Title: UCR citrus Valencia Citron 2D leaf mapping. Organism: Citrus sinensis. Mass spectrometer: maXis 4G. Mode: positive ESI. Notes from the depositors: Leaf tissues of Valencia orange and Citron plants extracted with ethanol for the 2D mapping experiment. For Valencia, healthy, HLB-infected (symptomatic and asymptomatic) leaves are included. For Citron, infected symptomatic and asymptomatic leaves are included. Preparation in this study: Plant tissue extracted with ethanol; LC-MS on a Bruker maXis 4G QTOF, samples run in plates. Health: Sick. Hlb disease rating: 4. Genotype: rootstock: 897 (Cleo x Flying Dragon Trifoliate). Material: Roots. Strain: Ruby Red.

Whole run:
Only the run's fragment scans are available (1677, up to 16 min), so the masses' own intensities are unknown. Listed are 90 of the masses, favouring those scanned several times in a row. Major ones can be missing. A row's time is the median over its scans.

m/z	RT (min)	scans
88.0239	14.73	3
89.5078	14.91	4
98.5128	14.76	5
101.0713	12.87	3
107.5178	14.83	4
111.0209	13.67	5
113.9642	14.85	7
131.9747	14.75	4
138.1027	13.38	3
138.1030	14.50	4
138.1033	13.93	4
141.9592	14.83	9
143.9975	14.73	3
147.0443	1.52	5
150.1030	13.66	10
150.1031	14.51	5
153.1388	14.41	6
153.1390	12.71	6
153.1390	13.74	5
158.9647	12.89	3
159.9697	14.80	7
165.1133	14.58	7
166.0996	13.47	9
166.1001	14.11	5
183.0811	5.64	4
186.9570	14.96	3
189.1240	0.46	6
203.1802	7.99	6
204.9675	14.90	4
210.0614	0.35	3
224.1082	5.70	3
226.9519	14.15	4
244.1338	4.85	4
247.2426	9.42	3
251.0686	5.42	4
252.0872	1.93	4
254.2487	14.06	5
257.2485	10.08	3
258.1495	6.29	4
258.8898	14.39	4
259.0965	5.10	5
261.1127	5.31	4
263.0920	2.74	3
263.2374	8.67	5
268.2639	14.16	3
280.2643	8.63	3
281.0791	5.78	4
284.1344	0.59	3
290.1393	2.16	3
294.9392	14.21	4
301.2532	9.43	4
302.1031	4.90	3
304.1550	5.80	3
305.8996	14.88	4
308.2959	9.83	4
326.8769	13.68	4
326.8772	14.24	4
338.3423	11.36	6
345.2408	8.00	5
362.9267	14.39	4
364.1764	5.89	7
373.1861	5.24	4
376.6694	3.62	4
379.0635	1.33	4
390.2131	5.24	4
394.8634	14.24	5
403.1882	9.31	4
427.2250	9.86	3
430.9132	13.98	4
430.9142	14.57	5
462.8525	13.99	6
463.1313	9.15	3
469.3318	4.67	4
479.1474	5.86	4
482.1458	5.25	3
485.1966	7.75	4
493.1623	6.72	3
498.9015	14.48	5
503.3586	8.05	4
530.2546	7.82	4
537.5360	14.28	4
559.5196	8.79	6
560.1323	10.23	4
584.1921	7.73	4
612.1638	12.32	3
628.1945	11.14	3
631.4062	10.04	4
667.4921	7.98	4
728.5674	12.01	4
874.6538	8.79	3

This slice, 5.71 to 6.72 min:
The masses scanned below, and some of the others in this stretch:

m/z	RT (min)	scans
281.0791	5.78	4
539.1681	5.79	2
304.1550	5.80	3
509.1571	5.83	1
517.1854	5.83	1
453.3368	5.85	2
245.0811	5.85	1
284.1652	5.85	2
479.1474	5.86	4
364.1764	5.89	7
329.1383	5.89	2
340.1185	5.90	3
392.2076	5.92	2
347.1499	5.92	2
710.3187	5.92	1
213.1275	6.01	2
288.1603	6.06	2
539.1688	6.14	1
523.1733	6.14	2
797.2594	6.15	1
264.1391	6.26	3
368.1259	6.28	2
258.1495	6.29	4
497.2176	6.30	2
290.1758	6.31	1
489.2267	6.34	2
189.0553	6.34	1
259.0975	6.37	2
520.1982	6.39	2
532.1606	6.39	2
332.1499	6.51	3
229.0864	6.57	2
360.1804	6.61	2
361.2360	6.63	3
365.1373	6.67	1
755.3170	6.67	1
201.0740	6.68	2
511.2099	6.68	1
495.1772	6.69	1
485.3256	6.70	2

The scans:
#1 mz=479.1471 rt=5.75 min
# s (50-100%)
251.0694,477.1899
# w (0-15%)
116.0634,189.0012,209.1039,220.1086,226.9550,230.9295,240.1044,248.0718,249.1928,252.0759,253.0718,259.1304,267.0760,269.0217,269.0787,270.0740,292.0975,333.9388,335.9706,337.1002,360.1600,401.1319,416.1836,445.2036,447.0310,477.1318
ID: The ion is C28H24NaO6+.

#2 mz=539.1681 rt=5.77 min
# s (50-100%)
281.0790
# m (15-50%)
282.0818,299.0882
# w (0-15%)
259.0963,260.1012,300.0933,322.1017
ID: The ion is C30H28NaO8+.
Peaks: m/z 299.0882 C15H16NaO5+

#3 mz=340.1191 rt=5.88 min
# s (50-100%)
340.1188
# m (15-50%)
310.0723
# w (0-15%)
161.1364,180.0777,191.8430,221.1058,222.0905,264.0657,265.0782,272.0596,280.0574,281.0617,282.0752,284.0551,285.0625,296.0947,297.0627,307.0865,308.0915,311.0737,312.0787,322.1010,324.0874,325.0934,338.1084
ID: Ion C19H18NO5+, likely [M+H]+ of C19H17NO5; structure open. Likely class: Quinolines and derivatives.
Peaks: m/z 222.0905 C15H12NO+ (loss of C4H6O4); m/z 264.0657 C16H10NO3+ (loss of C3H8O2); m/z 282.0752 C16H12NO4+ (loss of C3H6O); m/z 284.0551 C15H10NO5+ (loss of C4H8); m/z 308.0915 C18H14NO4+ (loss of CH4O); m/z 310.0723 C17H12NO5+ (loss of C2H6); m/z 324.0874 C18H14NO5+ (loss of CH4); m/z 340.1188 precursor
Candidates for C19H17NO5 [M+H]+, with the chance of each: COc1c(O)ccc2c(=O)c3c(O)cc4c(c3[nH]c12)C=CC(C)(C)O4 0.20; Citracridone III, Cn1c2c(O)c(O)ccc2c(=O)c2c(O)cc3c(c21)C=CC(C)(C)O3 0.05; something else 0.75

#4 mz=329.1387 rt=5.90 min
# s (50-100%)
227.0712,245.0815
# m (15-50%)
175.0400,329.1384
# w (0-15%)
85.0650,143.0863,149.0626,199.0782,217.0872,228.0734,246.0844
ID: The ion is C19H21O5+. Likely class: Coumarins and derivatives.
Peaks: m/z 85.0650 C5H9O+; m/z 143.0863 C11H11+ (loss of C8H10O5); m/z 175.0400 C10H7O3+ (loss of C9H14O2); m/z 217.0872 C13H13O3+ (loss of C6H8O2); m/z 227.0712 C14H11O3+ (loss of C5H10O2); m/z 245.0815 C14H13O4+ (loss of C5H8O); m/z 329.1384 precursor
Candidates for C19H22O6 [M+H-H2O]+, with the chance of each: CC(C)CC(=O)OC1C(O)c2c(ccc3ccc(=O)oc23)OC1(C)C 0.13; something else 0.87

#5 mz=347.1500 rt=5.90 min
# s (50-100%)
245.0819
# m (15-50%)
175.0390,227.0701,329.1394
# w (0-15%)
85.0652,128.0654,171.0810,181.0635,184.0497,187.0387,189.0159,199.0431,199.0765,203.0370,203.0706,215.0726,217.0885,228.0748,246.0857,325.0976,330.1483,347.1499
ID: Ion C19H23O6+, likely [M+H]+ of C19H22O6; structure open. Likely class: Coumarins and derivatives.
Peaks: m/z 85.0652 C5H9O+; m/z 175.0390 C10H7O3+ (loss of C9H16O3); m/z 199.0765 C13H11O2+ (loss of C6H12O4); m/z 227.0701 C14H11O3+ (loss of C5H12O3); m/z 245.0819 C14H13O4+ (loss of C5H10O2); m/z 329.1394 C19H21O5+ (loss of H2O); m/z 347.1499 precursor
Candidates for C19H22O6 [M+H]+, with the chance of each: CC(C)CC(=O)OC1C(O)c2c(ccc3ccc(=O)oc23)OC1(C)C 0.47; CCC(C)C(=O)OC1C(O)c2c(ccc3ccc(=O)oc23)OC1(C)C 0.08; CC(C)CC(=O)OC1c2c(ccc3ccc(=O)oc23)OC(C)(C)C1O 0.03; something else 0.42

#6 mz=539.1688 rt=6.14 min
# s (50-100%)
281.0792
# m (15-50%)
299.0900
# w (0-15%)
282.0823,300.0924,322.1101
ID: The ion is C30H28NaO8+.

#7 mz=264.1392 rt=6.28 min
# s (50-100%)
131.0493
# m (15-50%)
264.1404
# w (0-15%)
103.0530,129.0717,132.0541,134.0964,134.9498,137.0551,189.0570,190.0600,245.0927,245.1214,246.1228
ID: Best ion formula, uncertain: C18H18NO+.
Peaks: m/z 103.0530 C8H7+ (loss of C10H11NO); m/z 131.0493 C9H7O+ (loss of C9H11N); m/z 134.0964 C9H12N+ (loss of C9H6O); m/z 264.1404 precursor
Candidates, with the chance of each: N-methyl-3-phenyl-N-[(Z)-2-phenylethenyl]prop-2-enamide, CN(C=Cc1ccccc1)C(=O)C=Cc1ccccc1 as [M+H]+ 0.30; O=C(C=Cc1ccccc1)NC1(c2ccccc2)CC1 as [M+H]+ (in silico) 0.06; N-(2-hydroxy-2-phenylethyl)-N-methyl-3-phenylprop-2-enamide, CN(CC(O)c1ccccc1)C(=O)C=Cc1ccccc1 as [M+H-H2O]+ 0.03; something else 0.61

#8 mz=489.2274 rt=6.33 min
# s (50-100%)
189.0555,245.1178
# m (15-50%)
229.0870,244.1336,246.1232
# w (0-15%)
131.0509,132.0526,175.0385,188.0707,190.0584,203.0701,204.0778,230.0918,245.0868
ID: The ion is C30H33O6+.
Peaks: m/z 189.0555 C11H9O3+; m/z 203.0701 C12H11O3+; m/z 229.0870 C14H13O3+; m/z 245.1178 C15H17O3+

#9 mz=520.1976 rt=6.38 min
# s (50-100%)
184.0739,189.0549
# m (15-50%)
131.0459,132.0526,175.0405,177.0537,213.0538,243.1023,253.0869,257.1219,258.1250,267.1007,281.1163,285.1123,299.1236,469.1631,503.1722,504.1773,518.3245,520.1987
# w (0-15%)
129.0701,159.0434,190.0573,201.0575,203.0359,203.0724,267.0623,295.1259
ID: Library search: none. No formula scored well. Losses from the precursor: NH3 to 503.1722. Fragments with one fitting formula: 129.0701 C10H9+.

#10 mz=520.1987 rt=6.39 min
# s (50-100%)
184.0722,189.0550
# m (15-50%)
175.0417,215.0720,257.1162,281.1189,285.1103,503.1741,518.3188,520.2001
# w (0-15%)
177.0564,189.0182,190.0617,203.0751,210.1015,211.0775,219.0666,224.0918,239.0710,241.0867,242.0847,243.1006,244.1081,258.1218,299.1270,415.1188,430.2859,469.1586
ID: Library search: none. Formula candidates: C26H34NO8S+ 0.34; C29H30NO8+ 0.17. Losses from the precursor: NH3 to 503.1741.

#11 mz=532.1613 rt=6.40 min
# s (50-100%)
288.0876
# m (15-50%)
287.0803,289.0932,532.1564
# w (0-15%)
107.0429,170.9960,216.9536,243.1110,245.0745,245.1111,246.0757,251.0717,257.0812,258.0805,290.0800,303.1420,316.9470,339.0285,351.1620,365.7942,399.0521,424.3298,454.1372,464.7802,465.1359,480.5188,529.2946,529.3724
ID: Ion C29H26NO9+, likely [M+H]+ of C29H25NO9; structure open. This scan alone may not settle the call.
Peaks: m/z 251.0717 C16H11O3+; m/z 257.0812 C15H13O4+; m/z 288.0876 C15H14NO5+; m/z 290.0800 C18H12NO3+; m/z 532.1564 precursor
Candidates for C29H25NO9 [M+H]+, with the chance of each: COc1cc(O)c2c(=O)c3ccc(O)c(OC4c5c(ccc6ccc(=O)oc56)OC(C)(C)C4O)c3n(C)c2c1 0.33; something else 0.67

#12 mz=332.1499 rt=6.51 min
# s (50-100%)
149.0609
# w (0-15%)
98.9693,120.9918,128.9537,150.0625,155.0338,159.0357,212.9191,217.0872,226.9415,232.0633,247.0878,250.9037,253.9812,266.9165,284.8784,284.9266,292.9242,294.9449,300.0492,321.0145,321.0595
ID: Best ion formula, uncertain: C18H22NO5+.
Peaks: m/z 149.0609 C9H9O2+ (loss of C9H13NO3); m/z 155.0338 C7H7O4+ (loss of C11H15NO); m/z 217.0872 C13H13O3+ (loss of C5H9NO2)

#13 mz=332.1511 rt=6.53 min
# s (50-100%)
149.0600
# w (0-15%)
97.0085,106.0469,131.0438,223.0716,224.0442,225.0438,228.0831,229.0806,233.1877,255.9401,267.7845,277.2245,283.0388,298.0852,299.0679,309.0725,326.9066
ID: Best ion formula, uncertain: C18H22NO5+. This scan alone may not settle the call.
Peaks: m/z 149.0600 C9H9O2+ (loss of C9H13NO3)

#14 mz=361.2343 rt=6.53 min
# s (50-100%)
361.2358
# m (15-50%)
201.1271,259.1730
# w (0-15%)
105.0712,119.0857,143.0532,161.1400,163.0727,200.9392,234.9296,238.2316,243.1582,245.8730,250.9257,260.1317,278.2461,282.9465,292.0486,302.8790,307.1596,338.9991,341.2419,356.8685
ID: Best ion formula, uncertain: C20H34NaO4+. This scan alone may not settle the call.

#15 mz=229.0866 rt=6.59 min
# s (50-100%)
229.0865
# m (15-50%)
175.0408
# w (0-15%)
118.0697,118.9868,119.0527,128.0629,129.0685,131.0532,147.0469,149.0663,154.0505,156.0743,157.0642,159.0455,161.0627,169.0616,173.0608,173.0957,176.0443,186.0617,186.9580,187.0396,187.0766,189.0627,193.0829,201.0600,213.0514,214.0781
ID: The ion is C14H13O3+. This scan alone may not settle the call.

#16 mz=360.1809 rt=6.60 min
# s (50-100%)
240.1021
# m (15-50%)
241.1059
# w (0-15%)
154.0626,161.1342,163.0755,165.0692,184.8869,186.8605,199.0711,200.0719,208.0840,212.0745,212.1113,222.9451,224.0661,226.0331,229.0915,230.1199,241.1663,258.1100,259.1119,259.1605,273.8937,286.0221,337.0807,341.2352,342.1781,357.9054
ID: Best ion formula, uncertain: C20H26NO5+.
Peaks: m/z 163.0755 C10H11O2+ (loss of C10H15NO3); m/z 165.0692 C13H9+ (loss of C7H17NO5); m/z 200.0719 C12H10NO2+ (loss of C8H16O3); m/z 240.1021 C15H14NO2+ (loss of C5H12O3); m/z 258.1100 C15H16NO3+ (loss of C5H10O2)
Candidates for C20H25NO5 [M+H]+, with the chance of each: CC1=C(C(=O)OCC(C)C)c2c(C#CC(C)(O)CO)cn(C)c(=O)c2C1 0.14; something else 0.86

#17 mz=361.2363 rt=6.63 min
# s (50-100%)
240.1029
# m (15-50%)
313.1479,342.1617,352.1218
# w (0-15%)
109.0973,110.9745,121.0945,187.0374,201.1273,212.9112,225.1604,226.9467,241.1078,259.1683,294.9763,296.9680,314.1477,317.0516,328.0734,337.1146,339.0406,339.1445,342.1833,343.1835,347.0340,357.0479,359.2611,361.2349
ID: Best ion formula, uncertain: C20H34NaO4+. This scan alone may not settle the call. Much of the strong signal is not assigned to this ion.

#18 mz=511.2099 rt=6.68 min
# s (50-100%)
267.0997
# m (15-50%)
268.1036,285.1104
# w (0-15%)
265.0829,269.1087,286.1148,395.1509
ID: Best ion formula, uncertain: C30H32NaO6+.
Peaks: m/z 265.0829 C15H14NaO3+

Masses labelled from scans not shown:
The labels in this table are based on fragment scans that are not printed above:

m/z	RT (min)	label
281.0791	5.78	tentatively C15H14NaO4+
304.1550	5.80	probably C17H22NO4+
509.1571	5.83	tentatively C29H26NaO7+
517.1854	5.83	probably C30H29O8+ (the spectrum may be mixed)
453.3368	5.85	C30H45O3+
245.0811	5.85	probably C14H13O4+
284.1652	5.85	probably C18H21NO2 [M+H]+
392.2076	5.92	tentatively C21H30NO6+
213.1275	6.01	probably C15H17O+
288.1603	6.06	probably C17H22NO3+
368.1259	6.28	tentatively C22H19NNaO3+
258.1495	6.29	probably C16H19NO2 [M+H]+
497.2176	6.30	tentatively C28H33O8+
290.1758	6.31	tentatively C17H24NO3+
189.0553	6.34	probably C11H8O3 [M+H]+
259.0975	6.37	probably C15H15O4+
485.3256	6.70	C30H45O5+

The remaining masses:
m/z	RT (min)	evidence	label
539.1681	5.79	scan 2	C30H28NaO8+
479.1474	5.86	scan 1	C28H24NaO6+
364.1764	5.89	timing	probably [M+NH4]+ of the molecule that gives 347.1499 (C19H22O6)
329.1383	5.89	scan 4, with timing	probably [M+H-H2O]+ of the molecule that gives 347.1499 (C19H22O6)
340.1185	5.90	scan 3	probably C19H17NO5 [M+H]+
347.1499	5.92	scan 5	probably C19H22O6 [M+H]+
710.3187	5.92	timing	probably [2M+NH4]+ of the molecule that gives 347.1499 (C19H22O6)
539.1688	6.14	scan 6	C30H28NaO8+
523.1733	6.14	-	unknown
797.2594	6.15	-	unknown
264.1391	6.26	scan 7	tentatively C18H18NO+
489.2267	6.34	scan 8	C30H33O6+
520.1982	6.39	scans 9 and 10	unknown
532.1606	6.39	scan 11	probably C29H25NO9 [M+H]+
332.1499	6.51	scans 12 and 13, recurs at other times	tentatively C18H22NO5+ (perhaps background, or a peak's tail)
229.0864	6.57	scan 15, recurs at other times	probably C14H13O3+ (perhaps background, or a peak's tail)
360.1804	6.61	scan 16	tentatively C20H26NO5+
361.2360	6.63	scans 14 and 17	tentatively C20H34NaO4+
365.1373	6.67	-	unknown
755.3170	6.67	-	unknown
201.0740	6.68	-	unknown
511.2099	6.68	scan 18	tentatively C30H32NaO6+
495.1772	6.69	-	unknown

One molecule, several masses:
- At 5.92 min, 4 masses probably come from one molecule, C19H22O6: 347.1499 [M+H]+, 364.1764 [M+NH4]+, 329.1383 [M+H-H2O]+ and 710.3187 [2M+NH4]+.